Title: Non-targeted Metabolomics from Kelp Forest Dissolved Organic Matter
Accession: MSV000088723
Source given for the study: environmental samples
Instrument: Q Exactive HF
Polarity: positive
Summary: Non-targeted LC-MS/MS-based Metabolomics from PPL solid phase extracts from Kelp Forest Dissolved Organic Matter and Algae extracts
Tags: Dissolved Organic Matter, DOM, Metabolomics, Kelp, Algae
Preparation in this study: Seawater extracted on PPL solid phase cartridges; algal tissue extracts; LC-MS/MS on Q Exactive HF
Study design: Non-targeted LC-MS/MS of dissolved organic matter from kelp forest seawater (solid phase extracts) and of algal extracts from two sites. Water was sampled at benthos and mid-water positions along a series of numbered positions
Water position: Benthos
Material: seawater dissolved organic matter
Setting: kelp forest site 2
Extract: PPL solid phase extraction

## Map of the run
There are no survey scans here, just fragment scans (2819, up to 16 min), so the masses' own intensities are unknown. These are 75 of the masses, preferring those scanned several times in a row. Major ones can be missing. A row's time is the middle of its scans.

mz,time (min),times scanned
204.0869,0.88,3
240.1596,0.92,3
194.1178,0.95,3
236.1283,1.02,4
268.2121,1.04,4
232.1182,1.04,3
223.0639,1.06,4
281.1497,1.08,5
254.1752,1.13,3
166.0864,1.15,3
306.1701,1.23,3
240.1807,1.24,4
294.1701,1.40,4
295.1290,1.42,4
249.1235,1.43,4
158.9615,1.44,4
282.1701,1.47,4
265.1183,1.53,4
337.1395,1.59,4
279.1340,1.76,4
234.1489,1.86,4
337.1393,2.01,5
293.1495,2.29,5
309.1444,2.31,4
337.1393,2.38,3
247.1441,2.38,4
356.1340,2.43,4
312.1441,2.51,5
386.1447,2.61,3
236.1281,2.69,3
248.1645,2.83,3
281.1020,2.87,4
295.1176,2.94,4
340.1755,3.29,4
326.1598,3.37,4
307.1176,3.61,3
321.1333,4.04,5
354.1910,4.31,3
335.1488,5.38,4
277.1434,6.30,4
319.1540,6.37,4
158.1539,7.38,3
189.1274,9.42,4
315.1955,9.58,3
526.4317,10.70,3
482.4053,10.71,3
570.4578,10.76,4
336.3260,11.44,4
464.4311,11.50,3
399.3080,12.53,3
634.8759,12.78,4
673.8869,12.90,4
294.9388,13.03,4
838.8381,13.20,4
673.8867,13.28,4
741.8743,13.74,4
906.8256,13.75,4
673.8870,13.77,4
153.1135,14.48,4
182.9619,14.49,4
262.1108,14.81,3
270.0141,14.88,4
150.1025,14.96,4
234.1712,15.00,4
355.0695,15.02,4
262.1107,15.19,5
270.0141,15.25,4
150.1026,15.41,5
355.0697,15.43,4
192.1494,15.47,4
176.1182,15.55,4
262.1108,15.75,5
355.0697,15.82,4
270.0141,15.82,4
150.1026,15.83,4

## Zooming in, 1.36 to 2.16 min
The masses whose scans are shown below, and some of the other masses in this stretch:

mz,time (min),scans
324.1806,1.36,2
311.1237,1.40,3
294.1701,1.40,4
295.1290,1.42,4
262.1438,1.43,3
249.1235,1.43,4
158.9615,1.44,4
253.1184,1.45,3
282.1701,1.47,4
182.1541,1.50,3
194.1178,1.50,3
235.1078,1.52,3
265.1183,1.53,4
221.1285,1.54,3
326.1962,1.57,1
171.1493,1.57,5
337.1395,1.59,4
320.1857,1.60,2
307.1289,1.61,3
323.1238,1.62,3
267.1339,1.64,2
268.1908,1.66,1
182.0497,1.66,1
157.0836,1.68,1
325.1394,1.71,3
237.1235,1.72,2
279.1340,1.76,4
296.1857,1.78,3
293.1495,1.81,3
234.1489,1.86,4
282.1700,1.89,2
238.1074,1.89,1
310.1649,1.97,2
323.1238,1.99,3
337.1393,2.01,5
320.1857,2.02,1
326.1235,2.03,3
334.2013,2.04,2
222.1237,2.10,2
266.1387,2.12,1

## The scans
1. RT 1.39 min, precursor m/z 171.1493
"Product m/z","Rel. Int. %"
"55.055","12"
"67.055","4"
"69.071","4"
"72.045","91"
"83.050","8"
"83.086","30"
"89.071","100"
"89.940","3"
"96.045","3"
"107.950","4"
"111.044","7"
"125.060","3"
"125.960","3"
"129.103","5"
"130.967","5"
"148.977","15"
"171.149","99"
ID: C9H19N2O+; most likely C9H18N2O as [M+H]+. No structure assigned.
Peak assignments: 171.149 = precursor | 129.103 = C6H13N2O+ (C3H6 lost) | 89.071 = C3H9N2O+ (C6H10 lost) | 83.086 = C6H11+ (C3H8N2O lost) | 83.050 = C5H7O+ (C4H12N2 lost) | 72.045 = C3H6NO+ (C6H13N lost) | 69.071 = C5H9+ (C4H10N2O lost) | 55.055 = C4H7+ (C5H12N2O lost)
Candidates for C9H18N2O [M+H]+, with the chance of each: 3-Cyclohexyl-1,1-dimethylurea, CN(C)C(=O)NC1CCCCC1 0.14 | not listed 0.86

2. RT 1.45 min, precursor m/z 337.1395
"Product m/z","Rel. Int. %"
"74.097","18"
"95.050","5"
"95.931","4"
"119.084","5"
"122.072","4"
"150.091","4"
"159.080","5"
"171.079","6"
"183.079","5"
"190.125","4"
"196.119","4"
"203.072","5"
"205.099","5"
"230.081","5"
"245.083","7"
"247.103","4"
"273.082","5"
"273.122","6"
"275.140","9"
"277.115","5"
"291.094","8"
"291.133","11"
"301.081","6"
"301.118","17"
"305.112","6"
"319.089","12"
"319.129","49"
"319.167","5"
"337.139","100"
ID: Best ion formula, uncertain: C16H21N2O6+.

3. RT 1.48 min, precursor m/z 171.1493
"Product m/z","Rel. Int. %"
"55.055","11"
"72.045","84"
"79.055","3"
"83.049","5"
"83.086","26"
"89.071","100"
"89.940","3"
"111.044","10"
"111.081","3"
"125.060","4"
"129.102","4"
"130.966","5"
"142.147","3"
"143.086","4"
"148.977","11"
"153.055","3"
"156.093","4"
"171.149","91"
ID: C9H19N2O+; most likely C9H18N2O as [M+H]+. No structure assigned.
Peak assignments: 171.149 = precursor | 129.102 = C6H13N2O+ (C3H6 lost) | 89.071 = C3H9N2O+ (C6H10 lost) | 83.086 = C6H11+ (C3H8N2O lost) | 83.049 = C5H7O+ (C4H12N2 lost) | 72.045 = C3H6NO+ (C6H13N lost) | 55.055 = C4H7+ (C5H12N2O lost)
Candidates for C9H18N2O [M+H]+, with the chance of each: 3-Cyclohexyl-1,1-dimethylurea, CN(C)C(=O)NC1CCCCC1 0.14 | not listed 0.86

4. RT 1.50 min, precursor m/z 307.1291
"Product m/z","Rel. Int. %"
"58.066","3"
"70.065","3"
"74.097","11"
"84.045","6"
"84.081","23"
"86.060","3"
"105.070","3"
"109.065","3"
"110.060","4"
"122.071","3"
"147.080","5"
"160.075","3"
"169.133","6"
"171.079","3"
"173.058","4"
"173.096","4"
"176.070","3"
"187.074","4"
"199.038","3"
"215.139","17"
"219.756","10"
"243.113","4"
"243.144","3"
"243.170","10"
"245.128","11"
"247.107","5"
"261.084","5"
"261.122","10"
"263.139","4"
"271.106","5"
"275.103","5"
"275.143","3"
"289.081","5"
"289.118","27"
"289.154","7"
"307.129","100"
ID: Best ion formula, uncertain: C15H19N2O5+.

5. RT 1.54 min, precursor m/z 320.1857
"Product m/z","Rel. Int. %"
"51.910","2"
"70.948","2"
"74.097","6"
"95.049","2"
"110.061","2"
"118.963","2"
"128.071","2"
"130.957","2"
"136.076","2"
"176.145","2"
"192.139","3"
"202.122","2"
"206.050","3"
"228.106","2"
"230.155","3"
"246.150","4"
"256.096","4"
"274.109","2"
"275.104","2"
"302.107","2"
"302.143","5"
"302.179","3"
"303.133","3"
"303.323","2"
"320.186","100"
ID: Best ion formula, uncertain: C18H26NO4+.

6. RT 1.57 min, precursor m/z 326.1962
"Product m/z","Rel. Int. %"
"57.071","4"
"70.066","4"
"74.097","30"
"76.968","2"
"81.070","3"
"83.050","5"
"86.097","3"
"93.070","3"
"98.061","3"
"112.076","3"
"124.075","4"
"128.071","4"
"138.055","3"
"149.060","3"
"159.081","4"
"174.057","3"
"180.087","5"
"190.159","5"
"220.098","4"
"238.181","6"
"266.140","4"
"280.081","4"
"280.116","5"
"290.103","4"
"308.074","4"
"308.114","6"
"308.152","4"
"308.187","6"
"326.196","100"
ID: Best ion formula, uncertain: C17H28NO5+.
Peak assignments: 326.196 = precursor | 308.187 = C17H26NO4+ (H2O lost) | 266.140 = C14H20NO4+ (C3H8O lost) | 238.181 = C14H24NO2+ (C3H4O3 lost) | 190.159 = C13H20N+ (C4H8O5 lost) | 180.087 = C6H14NO5+ (C11H14 lost) | 159.081 = C11H11O+ | 149.060 = C9H9O2+ (C8H19NO3 lost) | 138.055 = C7H8NO2+ (C10H20O3 lost) | 128.071 = C6H10NO2+ (C11H18O3 lost) | 124.075 = C7H10NO+ | 112.076 = C6H10NO+ | 98.061 = C5H8NO+ | 93.070 = C7H9+ | 86.097 = C5H12N+ | 83.050 = C5H7O+ | 81.070 = C6H9+ | 74.097 = C4H12N+ | 70.066 = C4H8N+ | 57.071 = C4H9+

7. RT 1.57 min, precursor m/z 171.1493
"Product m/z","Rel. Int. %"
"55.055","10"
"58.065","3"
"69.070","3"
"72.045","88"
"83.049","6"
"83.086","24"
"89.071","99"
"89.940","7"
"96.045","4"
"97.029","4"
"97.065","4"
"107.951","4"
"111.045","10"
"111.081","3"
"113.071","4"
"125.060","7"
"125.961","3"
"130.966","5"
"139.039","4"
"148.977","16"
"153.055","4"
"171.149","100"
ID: C9H19N2O+; most likely C9H18N2O as [M+H]+. No structure assigned.
Peak assignments: 171.149 = precursor | 113.071 = C5H9N2O+ (C4H10 lost) | 97.065 = C6H9O+ (C3H10N2 lost) | 89.071 = C3H9N2O+ (C6H10 lost) | 83.086 = C6H11+ (C3H8N2O lost) | 83.049 = C5H7O+ (C4H12N2 lost) | 72.045 = C3H6NO+ (C6H13N lost) | 55.055 = C4H7+ (C5H12N2O lost)
Candidates for C9H18N2O [M+H]+, with the chance of each: 3-Cyclohexyl-1,1-dimethylurea, CN(C)C(=O)NC1CCCCC1 0.13 | not listed 0.87

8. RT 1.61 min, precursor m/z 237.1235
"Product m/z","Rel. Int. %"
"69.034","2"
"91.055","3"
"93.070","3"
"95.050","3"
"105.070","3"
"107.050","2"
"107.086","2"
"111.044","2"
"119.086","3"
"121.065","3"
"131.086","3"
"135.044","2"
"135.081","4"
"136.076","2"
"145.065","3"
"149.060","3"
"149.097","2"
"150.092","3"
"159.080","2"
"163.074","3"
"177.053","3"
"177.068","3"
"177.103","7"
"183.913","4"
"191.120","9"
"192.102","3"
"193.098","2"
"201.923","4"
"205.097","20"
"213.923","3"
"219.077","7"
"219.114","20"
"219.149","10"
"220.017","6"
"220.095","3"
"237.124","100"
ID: C12H17N2O3+; most likely C12H16N2O3 as [M+H]+. No structure assigned.
Peak assignments: 237.124 = precursor | 219.114 = C12H15N2O2+ (H2O lost) | 205.097 = C11H13N2O2+ (CH4O lost) | 193.098 = C10H13N2O2+ (C2H4O lost) | 192.102 = C11H14NO2+ (CH3NO lost) | 177.103 = C10H13N2O+ (C2H4O2 lost) | 159.080 = C11H11O+ (CH6N2O2 lost) | 150.092 = C9H12NO+ (C3H5NO2 lost) | 149.097 = C10H13O+ (C2H4N2O2 lost) | 149.060 = C9H9O2+ (C3H8N2O lost) | 145.065 = C10H9O+ (C2H8N2O2 lost) | 136.076 = C8H10NO+ (C4H7NO2 lost) | 135.081 = C9H11O+ (C3H6N2O2 lost) | 135.044 = C8H7O2+ (C4H10N2O lost) | 131.086 = C10H11+ (C2H6N2O3 lost) | 121.065 = C8H9O+ (C4H8N2O2 lost) | 119.086 = C9H11+ (C3H6N2O3 lost) | 111.044 = C6H7O2+ (C6H10N2O lost) | 107.086 = C8H11+ (C4H6N2O3 lost) | 107.050 = C7H7O+ (C5H10N2O2 lost) | 105.070 = C8H9+ (C4H8N2O3 lost) | 95.050 = C6H7O+ (C6H10N2O2 lost) | 93.070 = C7H9+ (C5H8N2O3 lost) | 91.055 = C7H7+ (C5H10N2O3 lost) | 69.034 = C4H5O+ (C8H12N2O2 lost)
Candidates for C12H16N2O3 [M+H]+, with the chance of each: Cyclobarbital, CCC1(C2=CCCCC2)C(=O)NC(=O)NC1=O 0.30 | not listed 0.70

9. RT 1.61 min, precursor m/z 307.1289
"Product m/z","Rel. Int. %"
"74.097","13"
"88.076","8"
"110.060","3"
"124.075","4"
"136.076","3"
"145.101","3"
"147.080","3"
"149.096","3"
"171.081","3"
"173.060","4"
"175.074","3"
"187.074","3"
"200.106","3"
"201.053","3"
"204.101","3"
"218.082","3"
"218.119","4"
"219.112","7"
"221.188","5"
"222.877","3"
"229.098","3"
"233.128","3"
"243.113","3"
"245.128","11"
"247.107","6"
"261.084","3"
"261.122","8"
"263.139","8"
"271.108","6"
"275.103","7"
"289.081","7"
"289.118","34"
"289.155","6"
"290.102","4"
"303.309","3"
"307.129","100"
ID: C15H19N2O5+; most likely C15H18N2O5 as [M+H]+. No structure assigned.

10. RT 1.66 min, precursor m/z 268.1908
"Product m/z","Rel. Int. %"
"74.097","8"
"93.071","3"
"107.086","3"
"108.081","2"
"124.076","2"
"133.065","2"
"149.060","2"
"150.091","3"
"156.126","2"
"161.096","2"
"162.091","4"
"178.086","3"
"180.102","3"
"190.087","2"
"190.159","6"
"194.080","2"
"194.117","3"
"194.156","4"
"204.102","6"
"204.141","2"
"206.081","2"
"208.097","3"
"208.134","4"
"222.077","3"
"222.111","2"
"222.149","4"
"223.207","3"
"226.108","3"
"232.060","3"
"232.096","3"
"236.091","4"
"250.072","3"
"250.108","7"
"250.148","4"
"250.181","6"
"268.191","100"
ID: Composition C15H26NO3+; not identified further. This scan alone may not settle the call.

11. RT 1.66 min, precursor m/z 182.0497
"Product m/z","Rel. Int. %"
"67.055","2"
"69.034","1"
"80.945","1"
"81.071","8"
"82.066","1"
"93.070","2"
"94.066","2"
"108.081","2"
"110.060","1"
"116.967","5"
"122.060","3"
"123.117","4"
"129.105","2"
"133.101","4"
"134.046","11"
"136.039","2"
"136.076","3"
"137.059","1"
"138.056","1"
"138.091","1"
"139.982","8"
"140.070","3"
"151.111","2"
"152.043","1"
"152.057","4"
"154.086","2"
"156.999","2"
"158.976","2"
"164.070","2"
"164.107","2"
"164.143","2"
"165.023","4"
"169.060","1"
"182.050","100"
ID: C6H8N5S+; most likely C6H7N5S as [M+H]+. No structure assigned.

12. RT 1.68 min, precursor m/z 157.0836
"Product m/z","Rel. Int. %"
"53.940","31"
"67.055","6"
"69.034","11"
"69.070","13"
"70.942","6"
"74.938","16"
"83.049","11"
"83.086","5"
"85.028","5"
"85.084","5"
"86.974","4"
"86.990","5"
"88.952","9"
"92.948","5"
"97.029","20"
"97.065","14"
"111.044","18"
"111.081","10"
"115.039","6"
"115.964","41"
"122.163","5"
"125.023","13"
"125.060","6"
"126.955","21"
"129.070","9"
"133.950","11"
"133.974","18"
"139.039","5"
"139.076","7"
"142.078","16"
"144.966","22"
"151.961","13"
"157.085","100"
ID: Fragments with one fitting formula: 111.044 C6H7O2+, 97.029 C5H5O2+, 85.028 C4H5O2+, 83.049 C5H7O+.

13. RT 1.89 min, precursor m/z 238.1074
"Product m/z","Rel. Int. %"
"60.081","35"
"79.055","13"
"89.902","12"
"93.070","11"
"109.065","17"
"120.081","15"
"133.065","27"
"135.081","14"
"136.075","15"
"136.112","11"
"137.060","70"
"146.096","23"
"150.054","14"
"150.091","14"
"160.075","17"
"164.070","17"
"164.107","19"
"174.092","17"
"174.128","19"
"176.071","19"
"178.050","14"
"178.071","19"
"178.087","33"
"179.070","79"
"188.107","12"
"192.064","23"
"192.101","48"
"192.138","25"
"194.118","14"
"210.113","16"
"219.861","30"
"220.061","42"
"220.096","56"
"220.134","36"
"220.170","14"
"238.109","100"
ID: Best ion formula, uncertain: C12H16NO4+.

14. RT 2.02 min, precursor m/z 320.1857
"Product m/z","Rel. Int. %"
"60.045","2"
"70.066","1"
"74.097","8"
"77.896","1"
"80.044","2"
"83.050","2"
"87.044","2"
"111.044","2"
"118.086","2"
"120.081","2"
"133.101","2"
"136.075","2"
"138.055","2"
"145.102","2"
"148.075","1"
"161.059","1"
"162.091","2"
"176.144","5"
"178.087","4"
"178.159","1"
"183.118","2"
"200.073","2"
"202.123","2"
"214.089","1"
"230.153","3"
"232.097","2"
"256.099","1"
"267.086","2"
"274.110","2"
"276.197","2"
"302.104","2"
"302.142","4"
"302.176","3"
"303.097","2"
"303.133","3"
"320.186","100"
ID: Composition C18H26NO4+; not identified further.
Peak assignments: 320.186 = precursor | 302.176 = C18H24NO3+ (H2O lost) | 276.197 = C17H26NO2+ (CO2 lost) | 232.097 = C13H14NO3+ (C5H12O lost) | 202.123 = C13H16NO+ (C5H10O3 lost) | 183.118 = C14H15+ (C4H11NO4 lost) | 178.159 = C12H20N+ (C6H6O4 lost) | 178.087 = C10H12NO2+ (C8H14O2 lost) | 176.144 = C12H18N+ (C6H8O4 lost) | 162.091 = C10H12NO+ (C8H14O3 lost) | 148.075 = C9H10NO+ (C9H16O3 lost) | 145.102 = C11H13+ (C7H13NO4 lost) | 138.055 = C7H8NO2+ (C11H18O2 lost) | 136.075 = C8H10NO+ (C10H16O3 lost) | 133.101 = C10H13+ (C8H13NO4 lost) | 120.081 = C8H10N+ | 118.086 = C5H12NO2+ | 111.044 = C6H7O2+ | 87.044 = C4H7O2+ | 83.050 = C5H7O+ | 74.097 = C4H12N+ | 70.066 = C4H8N+ | 60.045 = C2H6NO+

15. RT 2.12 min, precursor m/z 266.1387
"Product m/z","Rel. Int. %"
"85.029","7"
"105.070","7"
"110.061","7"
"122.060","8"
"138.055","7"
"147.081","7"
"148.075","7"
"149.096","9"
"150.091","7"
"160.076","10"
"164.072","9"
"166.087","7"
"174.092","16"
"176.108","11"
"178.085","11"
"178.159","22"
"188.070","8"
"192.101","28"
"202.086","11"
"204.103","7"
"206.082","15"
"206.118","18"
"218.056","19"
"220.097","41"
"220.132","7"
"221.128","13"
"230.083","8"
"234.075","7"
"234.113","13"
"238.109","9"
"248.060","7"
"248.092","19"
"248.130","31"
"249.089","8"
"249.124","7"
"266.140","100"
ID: Composition C14H20NO4+; not identified further.
Peak assignments: 266.140 = precursor | 248.130 = C14H18NO3+ (H2O lost) | 238.109 = C12H16NO4+ (C2H4 lost) | 234.113 = C13H16NO3+ (CH4O lost) | 220.097 = C12H14NO3+ (C2H6O lost) | 206.118 = C12H16NO2+ (C2H4O2 lost) | 206.082 = C11H12NO3+ (C3H8O lost) | 204.103 = C12H14NO2+ (C2H6O2 lost) | 202.086 = C12H12NO2+ | 192.101 = C11H14NO2+ (C3H6O2 lost) | 188.070 = C11H10NO2+ | 178.159 = C12H20N+ (C2O4 lost) | 176.108 = C11H14NO+ (C3H6O3 lost) | 174.092 = C11H12NO+ (C3H8O3 lost) | 166.087 = C9H12NO2+ (C5H8O2 lost) | 164.072 = C9H10NO2+ (C5H10O2 lost) | 160.076 = C10H10NO+ (C4H10O3 lost) | 150.091 = C9H12NO+ (C5H8O3 lost) | 149.096 = C10H13O+ (C4H7NO3 lost) | 147.081 = C10H11O+ (C4H9NO3 lost) | 138.055 = C7H8NO2+ (C7H12O2 lost) | 122.060 = C7H8NO+ (C7H12O3 lost) | 110.061 = C6H8NO+ (C8H12O3 lost) | 105.070 = C8H9+ (C6H11NO4 lost) | 85.029 = C4H5O2+ (C10H15NO2 lost)

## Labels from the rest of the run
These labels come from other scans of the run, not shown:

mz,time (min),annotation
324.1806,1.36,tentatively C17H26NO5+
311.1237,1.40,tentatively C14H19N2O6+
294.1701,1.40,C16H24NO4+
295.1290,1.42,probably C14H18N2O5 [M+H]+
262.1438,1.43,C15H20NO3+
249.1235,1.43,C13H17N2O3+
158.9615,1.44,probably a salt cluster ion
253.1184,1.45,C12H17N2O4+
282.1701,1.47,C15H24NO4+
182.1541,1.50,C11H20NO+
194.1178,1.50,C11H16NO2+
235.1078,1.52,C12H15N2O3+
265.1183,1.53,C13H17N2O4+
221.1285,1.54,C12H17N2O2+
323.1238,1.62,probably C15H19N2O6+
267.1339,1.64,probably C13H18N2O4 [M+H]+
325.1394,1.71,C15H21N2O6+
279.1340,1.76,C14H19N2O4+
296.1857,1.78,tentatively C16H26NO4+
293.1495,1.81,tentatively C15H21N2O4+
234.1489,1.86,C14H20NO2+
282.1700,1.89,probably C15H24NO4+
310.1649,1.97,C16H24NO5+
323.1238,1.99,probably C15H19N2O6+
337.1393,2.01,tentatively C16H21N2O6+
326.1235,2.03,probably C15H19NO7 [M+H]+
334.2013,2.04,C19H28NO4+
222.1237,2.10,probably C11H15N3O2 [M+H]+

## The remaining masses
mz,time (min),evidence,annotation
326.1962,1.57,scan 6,tentatively C17H28NO5+
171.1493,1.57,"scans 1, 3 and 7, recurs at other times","probably C9H18N2O [M+H]+ (perhaps background, or a peak's tail)"
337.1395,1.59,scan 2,tentatively C16H21N2O6+
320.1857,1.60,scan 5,tentatively C18H26NO4+
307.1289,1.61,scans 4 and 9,probably C15H18N2O5 [M+H]+
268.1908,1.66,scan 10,probably C15H26NO3+
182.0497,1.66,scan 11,probably C6H7N5S [M+H]+
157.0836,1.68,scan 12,unknown
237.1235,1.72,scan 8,probably C12H16N2O3 [M+H]+
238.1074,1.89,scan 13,tentatively C12H16NO4+
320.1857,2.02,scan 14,C18H26NO4+
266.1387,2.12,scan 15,C14H20NO4+